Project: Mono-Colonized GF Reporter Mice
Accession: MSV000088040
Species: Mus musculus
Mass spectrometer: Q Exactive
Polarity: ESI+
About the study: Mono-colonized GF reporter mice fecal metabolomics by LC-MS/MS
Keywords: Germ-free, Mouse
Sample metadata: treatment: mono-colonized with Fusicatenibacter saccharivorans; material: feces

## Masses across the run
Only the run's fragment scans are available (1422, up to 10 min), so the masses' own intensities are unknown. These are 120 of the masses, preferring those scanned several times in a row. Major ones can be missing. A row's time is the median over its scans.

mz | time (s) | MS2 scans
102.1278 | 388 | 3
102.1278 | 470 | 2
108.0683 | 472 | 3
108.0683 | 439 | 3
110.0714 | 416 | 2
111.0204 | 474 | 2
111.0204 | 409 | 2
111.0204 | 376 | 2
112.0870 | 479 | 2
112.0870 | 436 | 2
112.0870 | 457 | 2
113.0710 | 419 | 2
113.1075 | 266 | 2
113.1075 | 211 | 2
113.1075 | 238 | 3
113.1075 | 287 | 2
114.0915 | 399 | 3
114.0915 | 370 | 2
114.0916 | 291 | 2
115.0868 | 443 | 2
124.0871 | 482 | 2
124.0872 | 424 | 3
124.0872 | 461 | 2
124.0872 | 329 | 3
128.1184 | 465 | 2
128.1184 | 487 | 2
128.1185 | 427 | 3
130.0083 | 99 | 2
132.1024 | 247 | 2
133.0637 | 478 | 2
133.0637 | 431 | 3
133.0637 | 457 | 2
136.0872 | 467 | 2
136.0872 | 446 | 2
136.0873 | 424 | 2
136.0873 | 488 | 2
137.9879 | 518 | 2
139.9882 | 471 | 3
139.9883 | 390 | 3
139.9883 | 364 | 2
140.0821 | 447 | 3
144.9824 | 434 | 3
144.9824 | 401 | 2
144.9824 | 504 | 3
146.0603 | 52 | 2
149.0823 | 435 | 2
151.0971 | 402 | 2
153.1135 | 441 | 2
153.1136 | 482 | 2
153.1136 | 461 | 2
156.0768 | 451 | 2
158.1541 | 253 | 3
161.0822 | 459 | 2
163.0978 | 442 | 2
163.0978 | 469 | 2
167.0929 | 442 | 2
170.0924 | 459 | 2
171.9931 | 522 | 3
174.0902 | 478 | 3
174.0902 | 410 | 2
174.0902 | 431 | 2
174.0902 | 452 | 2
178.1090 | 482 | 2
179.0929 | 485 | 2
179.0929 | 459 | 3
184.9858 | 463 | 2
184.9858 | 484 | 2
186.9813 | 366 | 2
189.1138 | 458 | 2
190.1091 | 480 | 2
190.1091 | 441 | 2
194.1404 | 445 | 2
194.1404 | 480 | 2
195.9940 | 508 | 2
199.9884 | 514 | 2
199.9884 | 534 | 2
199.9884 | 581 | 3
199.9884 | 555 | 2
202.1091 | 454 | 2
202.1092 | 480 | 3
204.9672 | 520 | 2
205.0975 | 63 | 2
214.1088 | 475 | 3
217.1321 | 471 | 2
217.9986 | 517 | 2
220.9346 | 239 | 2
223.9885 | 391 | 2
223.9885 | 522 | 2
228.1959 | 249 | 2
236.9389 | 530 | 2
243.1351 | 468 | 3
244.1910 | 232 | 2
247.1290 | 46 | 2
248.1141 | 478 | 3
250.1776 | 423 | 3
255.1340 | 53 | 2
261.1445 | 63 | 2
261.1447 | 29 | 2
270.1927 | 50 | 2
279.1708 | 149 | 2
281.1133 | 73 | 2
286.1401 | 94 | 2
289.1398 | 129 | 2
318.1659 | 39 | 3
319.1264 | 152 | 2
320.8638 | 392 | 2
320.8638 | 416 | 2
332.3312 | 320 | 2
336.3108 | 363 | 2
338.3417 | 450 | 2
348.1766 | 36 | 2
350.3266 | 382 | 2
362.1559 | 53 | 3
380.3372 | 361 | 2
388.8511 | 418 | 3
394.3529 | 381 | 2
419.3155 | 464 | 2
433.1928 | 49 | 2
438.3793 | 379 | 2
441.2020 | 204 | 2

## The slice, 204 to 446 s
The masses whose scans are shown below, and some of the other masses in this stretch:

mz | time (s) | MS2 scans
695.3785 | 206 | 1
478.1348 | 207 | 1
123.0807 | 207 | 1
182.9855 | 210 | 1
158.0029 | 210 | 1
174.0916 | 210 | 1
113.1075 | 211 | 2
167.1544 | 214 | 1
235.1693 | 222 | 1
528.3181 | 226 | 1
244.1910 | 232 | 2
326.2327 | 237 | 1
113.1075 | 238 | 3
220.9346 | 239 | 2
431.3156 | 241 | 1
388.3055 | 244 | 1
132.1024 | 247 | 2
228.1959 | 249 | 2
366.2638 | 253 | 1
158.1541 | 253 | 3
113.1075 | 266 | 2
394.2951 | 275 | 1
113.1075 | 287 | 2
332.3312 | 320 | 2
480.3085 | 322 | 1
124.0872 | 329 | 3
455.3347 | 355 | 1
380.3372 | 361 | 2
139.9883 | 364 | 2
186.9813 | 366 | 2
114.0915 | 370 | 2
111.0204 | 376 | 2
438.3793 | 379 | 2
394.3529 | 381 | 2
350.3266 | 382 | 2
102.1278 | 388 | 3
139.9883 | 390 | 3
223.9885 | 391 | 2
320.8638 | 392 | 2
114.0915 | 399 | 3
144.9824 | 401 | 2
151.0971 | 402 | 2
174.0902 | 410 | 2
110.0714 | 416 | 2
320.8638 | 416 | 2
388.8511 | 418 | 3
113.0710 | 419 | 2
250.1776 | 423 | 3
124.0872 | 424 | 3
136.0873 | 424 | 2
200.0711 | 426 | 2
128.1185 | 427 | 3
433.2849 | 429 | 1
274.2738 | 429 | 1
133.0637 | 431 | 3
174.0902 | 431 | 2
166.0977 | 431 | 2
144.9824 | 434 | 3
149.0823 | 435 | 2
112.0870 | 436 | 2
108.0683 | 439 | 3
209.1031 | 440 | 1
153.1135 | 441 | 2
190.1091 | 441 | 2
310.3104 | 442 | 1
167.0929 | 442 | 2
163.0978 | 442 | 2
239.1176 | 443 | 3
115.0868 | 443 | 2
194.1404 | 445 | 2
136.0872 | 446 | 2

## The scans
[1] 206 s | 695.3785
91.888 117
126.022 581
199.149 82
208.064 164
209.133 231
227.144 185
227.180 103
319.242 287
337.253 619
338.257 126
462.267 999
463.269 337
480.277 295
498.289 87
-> The ion is C32H59N2O12S+.
Peak formulas, by exact mass:
- 126.022 C2H8NO3S+
- 199.149 C15H19+
- 208.064 C7H14NO4S+
- 209.133 C16H17+
- 227.144 C16H19O+
- 227.180 C17H23+
- 498.289 C26H44NO6S+

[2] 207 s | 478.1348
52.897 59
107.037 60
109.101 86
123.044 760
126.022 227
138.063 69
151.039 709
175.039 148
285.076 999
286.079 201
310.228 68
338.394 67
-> C22H24NO11+; most likely C22H20O11 as [M+NH4]+. No structure assigned. Class: Isoflavonoids.
Peak formulas, by exact mass:
- 109.101 C8H13+
- 123.044 C7H7O2+
- 151.039 C8H7O3+
- 175.039 C10H7O3+
- 285.076 C16H13O5+
Structure candidates for C22H20O11 [M+NH4]+, most likely first:
- O=C(O)C1OC(Oc2ccc3c(c2)OCC2c4cc5c(cc4OC32)OCO5)C(O)C(O)C1O (in silico) 18%
- not listed 82%

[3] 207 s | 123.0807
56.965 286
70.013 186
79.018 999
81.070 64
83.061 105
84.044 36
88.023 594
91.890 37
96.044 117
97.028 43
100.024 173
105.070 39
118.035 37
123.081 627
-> C8H11O+; most likely C8H10O as [M+H]+. No structure assigned.

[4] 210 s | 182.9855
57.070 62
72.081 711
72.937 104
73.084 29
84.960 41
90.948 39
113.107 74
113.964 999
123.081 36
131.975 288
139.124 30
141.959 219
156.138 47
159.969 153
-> Probably not a sample metabolite as such: iron adduct ion, FeC5H7N2O2+.

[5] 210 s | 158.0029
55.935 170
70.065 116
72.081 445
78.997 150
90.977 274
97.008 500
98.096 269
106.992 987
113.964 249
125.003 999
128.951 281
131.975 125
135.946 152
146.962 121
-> Formula: undetermined. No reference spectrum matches.

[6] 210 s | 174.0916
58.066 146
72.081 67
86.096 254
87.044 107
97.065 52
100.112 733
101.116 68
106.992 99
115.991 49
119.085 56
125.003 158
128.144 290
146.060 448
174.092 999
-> Precursor loses C2H4 to 146.060. By mass alone: 119.085 C9H11+, 100.112 C6H14N+. Formula: undetermined. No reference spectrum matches.

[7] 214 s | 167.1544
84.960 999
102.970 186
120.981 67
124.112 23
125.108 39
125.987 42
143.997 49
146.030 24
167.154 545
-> Best ion formula, uncertain: C10H19N2+. This spectrum alone may not be enough to confirm it. Some main peaks are unassigned, so the spectrum may be mixed.

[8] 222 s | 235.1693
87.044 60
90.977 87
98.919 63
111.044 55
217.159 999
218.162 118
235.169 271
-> C15H23O2+; most likely C15H22O2 as [M+H]+. No structure assigned.
Peak formulas, by exact mass:
- 87.044 C4H7O2+
- 111.044 C6H7O2+
- 217.159 C15H21O+
- 235.169 C15H23O2+ precursor

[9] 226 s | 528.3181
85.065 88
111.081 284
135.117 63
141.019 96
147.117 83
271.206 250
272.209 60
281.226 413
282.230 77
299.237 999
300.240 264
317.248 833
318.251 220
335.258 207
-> C27H46NO9+; most likely C27H42O9 as [M+NH4]+. No structure assigned. Class: Steroids and steroid derivatives.
Peak formulas, by exact mass:
- 85.065 C5H9O+
- 111.081 C7H11O+
- 135.117 C10H15+
- 141.019 C6H5O4+
- 147.117 C11H15+
- 271.206 C19H27O+
- 281.226 C21H29+
- 299.237 C21H31O+
- 317.248 C21H33O2+
- 335.258 C21H35O3+

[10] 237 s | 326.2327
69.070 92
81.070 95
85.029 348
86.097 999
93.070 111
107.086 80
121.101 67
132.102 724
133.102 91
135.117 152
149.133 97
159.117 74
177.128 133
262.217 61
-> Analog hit: 3-hydroxylauroyl leucine | CCCCCCCCCC(O)CC(=O)NC(CC(C)C)C(=O)O | [M+H]+ | delta -4.0313 | -H4. (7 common, 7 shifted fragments) Ion C18H32NO4+, neutral C18H31NO4. The scaffold is a hypothesis.
Peak formulas, by exact mass:
- 69.070 C5H9+
- 81.070 C6H9+
- 86.097 C5H12N+
- 93.070 C7H9+
- 107.086 C8H11+
- 121.101 C9H13+
- 132.102 C6H14NO2+
- 159.117 C12H15+
- 177.128 C12H17O+
- 262.217 C17H28NO+

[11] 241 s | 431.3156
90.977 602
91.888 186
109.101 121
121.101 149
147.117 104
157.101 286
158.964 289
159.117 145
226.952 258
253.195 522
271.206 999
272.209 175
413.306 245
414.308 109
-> C27H43O4+; most likely C27H42O4 as [M+H]+. No structure assigned. Class: Steroids and steroid derivatives.
Peak formulas, by exact mass:
- 109.101 C8H13+
- 121.101 C9H13+
- 147.117 C11H15+
- 157.101 C12H13+
- 159.117 C12H15+
- 253.195 C19H25+
- 271.206 C19H27O+
- 413.306 C27H41O3+

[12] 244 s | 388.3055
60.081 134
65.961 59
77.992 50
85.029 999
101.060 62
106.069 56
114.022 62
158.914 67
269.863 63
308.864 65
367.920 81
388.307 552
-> acylcarnitine; CAR 14:0;O; C21H41NO5; [M+H]+.
Peak formulas, by exact mass:
- 60.081 C3H10N+
- 85.029 C4H5O2+
- 101.060 C5H9O2+
- 388.307 C21H42NO5+ precursor

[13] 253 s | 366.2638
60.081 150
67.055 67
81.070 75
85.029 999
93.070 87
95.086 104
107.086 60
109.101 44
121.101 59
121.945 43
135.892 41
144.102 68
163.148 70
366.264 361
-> The ion is C21H36NO4+. Class: Fatty Acyls.
Peak formulas, by exact mass:
- 60.081 C3H10N+
- 67.055 C5H7+
- 81.070 C6H9+
- 85.029 C4H5O2+
- 93.070 C7H9+
- 95.086 C7H11+
- 107.086 C8H11+
- 109.101 C8H13+
- 121.101 C9H13+
- 144.102 C7H14NO2+
- 163.148 C12H19+
- 366.264 C21H36NO4+ precursor

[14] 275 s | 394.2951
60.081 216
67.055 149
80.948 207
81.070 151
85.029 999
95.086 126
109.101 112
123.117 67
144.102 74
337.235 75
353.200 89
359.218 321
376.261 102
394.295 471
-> The ion is C23H40NO4+.
Peak formulas, by exact mass:
- 60.081 C3H10N+
- 67.055 C5H7+
- 81.070 C6H9+
- 85.029 C4H5O2+
- 95.086 C7H11+
- 109.101 C8H13+
- 123.117 C9H15+
- 144.102 C7H14NO2+
- 376.261 C23H36O4+•
- 394.295 C23H40NO4+ precursor

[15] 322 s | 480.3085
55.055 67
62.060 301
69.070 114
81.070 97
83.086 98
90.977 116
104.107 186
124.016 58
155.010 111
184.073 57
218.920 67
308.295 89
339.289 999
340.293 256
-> The ion is C23H47NO7P+. Class: Glycerophospholipids.
Peak formulas, by exact mass:
- 55.055 C4H7+
- 62.060 C2H8NO+
- 69.070 C5H9+
- 81.070 C6H9+
- 83.086 C6H11+
- 104.107 C5H14NO+
- 124.016 C2H7NO3P+
- 155.010 C3H8O5P+
- 184.073 C5H15NO4P+
- 308.295 C20H38NO+
- 339.289 C21H39O3+

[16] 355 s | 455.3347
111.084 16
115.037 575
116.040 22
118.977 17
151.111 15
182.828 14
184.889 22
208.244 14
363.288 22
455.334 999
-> C24H48NaO6+; most likely C24H48O6 as [M+Na]+. No structure assigned.
Peak formulas, by exact mass:
- 115.037 C3H8NaO3+
- 455.334 C24H48NaO6+ precursor

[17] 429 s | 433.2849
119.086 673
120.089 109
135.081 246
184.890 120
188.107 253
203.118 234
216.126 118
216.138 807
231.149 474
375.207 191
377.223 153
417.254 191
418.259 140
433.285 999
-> Likely CCOc1ccc2c(c1)C(C)=CC(C)(C)N2c1cc(OCC)cc2c1NC(C)(C)C=C2C (C28H36N2O2, [M+H]+).
Peak formulas, by exact mass:
- 119.086 C9H11+
- 135.081 C9H11O+
- 188.107 C12H14NO+
- 203.118 C12H15N2O+
- 216.126 C13H16N2O+•
- 216.138 C14H18NO+
- 231.149 C14H19N2O+
- 375.207 C24H27N2O2+
- 377.223 C24H29N2O2+
- 417.254 C27H33N2O2+
- 433.285 C28H37N2O2+ precursor
Structure candidates for C28H36N2O2 [M+H]+, most likely first:
- CCOc1ccc2c(c1)C(C)=CC(C)(C)N2c1cc(OCC)cc2c1NC(C)(C)C=C2C 75%
- not listed 25%

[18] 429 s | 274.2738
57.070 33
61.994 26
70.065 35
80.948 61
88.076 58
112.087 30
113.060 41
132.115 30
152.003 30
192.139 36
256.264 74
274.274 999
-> The ion is C16H36NO2+.
Peak formulas, by exact mass:
- 57.070 C4H9+
- 70.065 C4H8N+
- 88.076 C4H10NO+
- 256.264 C16H34NO+
- 274.274 C16H36NO2+ precursor

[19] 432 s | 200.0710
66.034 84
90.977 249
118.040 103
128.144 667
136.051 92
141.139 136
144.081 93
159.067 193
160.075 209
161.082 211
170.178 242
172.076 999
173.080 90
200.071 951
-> Best ion formula, uncertain: C12H10NO2+. This spectrum alone may not be enough to confirm it.

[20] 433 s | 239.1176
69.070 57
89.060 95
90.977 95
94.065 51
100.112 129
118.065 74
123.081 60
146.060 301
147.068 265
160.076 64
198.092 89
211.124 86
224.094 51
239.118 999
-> C15H15N2O+; most likely C15H14N2O as [M+H]+. No structure assigned. A better scan would help confirm this.
Peak formulas, by exact mass:
- 69.070 C5H9+
- 94.065 C6H8N+
- 118.065 C8H8N+
- 123.081 C8H11O+
- 146.060 C9H8NO+
- 147.068 C9H9NO+•
- 160.076 C10H10NO+
- 198.092 C13H12NO+
- 211.124 C14H15N2+
- 224.094 C14H12N2O+•
- 239.118 C15H15N2O+ precursor
Structure candidates for C15H14N2O [M+H]+, most likely first:
- 1-methyl-3-(pyridin-4-ylmethyl)-3H-indol-2-one, CN1C(=O)C(Cc2ccncc2)c2ccccc21 8%
- 1-methyl-3-(pyridin-3-ylmethyl)-3H-indol-2-one, CN1C(=O)C(Cc2cccnc2)c2ccccc21 3%
- not listed 89%

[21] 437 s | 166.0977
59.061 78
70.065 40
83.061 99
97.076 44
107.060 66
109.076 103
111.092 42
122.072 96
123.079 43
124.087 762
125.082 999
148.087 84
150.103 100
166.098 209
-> The ion is C8H12N3O+. A better scan would help confirm this.

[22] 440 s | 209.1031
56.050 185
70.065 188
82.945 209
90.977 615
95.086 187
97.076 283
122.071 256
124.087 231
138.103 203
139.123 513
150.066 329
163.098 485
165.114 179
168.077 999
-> Best ion formula, uncertain: C9H13N4O2+.
Peak formulas, by exact mass:
- 56.050 C3H6N+
- 70.065 C4H8N+
- 95.086 C7H11+
- 97.076 C5H9N2+
- 122.071 C6H8N3+
- 124.087 C6H10N3+
- 138.103 C7H12N3+
- 150.066 C7H8N3O+
- 163.098 C8H11N4+
- 165.114 C8H13N4+
- 168.077 C7H10N3O2+

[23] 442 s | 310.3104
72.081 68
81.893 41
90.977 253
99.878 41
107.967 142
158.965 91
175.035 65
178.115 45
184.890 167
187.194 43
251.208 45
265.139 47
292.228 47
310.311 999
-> Best ion formula, uncertain: C20H40NO+. A better scan would help confirm this.

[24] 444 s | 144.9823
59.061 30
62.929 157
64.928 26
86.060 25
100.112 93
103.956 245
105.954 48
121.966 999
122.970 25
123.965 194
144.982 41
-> Reads as inorganic or metal-containing ion.

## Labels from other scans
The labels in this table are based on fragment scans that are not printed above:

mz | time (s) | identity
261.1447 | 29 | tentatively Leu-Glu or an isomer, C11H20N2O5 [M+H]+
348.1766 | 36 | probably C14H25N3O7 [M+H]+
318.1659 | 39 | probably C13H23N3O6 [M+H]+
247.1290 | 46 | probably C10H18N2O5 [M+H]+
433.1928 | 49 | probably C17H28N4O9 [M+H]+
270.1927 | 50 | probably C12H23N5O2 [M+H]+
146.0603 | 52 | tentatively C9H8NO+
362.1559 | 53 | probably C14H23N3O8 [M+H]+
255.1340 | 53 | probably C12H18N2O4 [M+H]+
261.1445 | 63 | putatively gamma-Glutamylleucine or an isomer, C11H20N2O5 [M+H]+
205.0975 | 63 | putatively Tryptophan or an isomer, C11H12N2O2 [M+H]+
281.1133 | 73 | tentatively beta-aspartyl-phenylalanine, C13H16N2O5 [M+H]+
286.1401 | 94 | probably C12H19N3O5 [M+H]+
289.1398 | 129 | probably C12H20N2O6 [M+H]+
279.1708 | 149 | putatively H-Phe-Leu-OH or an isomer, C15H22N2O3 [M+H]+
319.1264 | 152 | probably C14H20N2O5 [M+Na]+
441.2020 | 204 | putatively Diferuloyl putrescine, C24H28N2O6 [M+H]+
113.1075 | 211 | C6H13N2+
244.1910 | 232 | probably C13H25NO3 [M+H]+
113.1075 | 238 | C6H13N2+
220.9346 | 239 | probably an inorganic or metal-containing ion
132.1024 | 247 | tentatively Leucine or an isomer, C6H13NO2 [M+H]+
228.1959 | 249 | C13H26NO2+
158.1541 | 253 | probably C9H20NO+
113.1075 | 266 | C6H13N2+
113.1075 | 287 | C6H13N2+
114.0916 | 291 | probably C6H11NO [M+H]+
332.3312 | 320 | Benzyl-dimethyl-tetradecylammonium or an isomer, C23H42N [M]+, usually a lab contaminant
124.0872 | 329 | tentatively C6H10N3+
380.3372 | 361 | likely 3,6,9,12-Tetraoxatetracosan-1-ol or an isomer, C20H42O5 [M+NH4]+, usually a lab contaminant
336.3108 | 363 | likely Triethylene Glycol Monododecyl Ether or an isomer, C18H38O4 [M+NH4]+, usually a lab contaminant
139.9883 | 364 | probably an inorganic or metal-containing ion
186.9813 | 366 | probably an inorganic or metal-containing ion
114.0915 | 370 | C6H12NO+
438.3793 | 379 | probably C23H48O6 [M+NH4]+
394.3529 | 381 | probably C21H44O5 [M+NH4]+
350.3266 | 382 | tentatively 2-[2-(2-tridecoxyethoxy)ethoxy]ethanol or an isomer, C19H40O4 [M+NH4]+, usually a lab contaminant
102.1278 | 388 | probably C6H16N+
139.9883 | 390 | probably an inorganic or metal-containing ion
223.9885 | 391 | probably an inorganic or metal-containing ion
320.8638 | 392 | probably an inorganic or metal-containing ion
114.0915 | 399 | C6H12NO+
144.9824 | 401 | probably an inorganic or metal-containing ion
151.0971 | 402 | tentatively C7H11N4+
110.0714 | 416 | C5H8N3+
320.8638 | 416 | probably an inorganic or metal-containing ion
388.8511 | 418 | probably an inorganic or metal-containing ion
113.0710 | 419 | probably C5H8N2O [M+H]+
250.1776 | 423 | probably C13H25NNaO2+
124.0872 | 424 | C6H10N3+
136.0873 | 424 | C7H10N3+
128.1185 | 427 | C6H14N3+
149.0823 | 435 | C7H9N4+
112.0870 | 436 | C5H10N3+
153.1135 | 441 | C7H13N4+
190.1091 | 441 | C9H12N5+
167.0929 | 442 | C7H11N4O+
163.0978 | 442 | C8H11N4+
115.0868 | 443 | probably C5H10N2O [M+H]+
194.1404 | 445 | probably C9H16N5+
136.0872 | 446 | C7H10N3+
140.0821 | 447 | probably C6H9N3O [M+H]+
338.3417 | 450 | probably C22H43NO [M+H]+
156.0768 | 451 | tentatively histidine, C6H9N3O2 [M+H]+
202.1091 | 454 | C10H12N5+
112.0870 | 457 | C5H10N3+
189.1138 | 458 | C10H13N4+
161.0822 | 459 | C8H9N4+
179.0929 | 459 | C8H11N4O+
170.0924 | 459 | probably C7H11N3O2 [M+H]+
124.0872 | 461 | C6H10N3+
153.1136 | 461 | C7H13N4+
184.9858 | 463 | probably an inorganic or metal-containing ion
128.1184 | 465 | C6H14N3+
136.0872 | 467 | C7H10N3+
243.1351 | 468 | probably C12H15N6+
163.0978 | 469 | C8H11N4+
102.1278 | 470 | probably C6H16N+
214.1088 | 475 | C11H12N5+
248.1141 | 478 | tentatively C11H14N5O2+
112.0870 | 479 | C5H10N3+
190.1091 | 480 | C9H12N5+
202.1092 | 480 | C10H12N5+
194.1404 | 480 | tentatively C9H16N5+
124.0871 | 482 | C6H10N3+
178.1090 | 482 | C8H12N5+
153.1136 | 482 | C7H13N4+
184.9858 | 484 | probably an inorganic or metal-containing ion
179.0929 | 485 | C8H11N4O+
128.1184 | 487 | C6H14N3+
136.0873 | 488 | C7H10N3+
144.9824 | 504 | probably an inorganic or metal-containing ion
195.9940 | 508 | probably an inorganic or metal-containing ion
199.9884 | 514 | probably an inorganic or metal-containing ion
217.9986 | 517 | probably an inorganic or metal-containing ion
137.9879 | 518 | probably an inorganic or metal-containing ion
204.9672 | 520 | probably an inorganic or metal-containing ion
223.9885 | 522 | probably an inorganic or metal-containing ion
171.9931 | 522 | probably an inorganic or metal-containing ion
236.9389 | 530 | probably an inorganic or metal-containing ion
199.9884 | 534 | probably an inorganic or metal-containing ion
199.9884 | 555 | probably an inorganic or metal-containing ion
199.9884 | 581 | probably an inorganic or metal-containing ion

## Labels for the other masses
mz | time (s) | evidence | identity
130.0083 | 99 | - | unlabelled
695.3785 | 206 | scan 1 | C32H59N2O12S+
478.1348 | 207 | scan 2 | probably C22H20O11 [M+NH4]+
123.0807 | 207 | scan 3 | probably C8H10O [M+H]+
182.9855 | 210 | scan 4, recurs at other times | probably an iron adduct ion (perhaps background, or a peak's tail)
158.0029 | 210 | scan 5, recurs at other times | unlabelled (perhaps background, or a peak's tail)
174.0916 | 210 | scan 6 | unlabelled
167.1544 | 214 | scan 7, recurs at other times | tentatively C10H19N2+ (the spectrum may be mixed) (perhaps background, or a peak's tail)
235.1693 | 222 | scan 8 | probably C15H22O2 [M+H]+
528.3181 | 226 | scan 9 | probably C27H42O9 [M+NH4]+
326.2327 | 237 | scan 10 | probably C18H31NO4 [M+H]+
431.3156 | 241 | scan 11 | probably C27H42O4 [M+H]+
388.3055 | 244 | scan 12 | CAR 14:0;O, C21H41NO5 [M+H]+
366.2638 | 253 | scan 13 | C21H36NO4+
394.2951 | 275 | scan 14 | C23H40NO4+
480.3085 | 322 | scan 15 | C23H47NO7P+
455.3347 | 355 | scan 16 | probably C24H48O6 [M+Na]+
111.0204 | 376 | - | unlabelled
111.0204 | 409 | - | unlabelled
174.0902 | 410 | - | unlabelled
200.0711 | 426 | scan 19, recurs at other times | tentatively C12H10NO2+ (perhaps background, or a peak's tail)
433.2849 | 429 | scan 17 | likely CCOc1ccc2c(c1)C(C)=CC(C)(C)N2c1cc(OCC)cc2c1NC(C)(C)C=C2C, C28H36N2O2 [M+H]+, usually a lab contaminant
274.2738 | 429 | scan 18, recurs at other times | C16H36NO2+ (perhaps background, or a peak's tail)
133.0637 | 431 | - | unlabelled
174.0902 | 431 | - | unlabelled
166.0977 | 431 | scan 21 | probably C8H12N3O+
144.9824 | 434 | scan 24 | probably an inorganic or metal-containing ion
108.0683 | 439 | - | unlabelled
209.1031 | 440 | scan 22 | tentatively C9H13N4O2+
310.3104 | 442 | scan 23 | tentatively C20H40NO+
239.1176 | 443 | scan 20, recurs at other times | probably C15H14N2O [M+H]+ (perhaps background, or a peak's tail)
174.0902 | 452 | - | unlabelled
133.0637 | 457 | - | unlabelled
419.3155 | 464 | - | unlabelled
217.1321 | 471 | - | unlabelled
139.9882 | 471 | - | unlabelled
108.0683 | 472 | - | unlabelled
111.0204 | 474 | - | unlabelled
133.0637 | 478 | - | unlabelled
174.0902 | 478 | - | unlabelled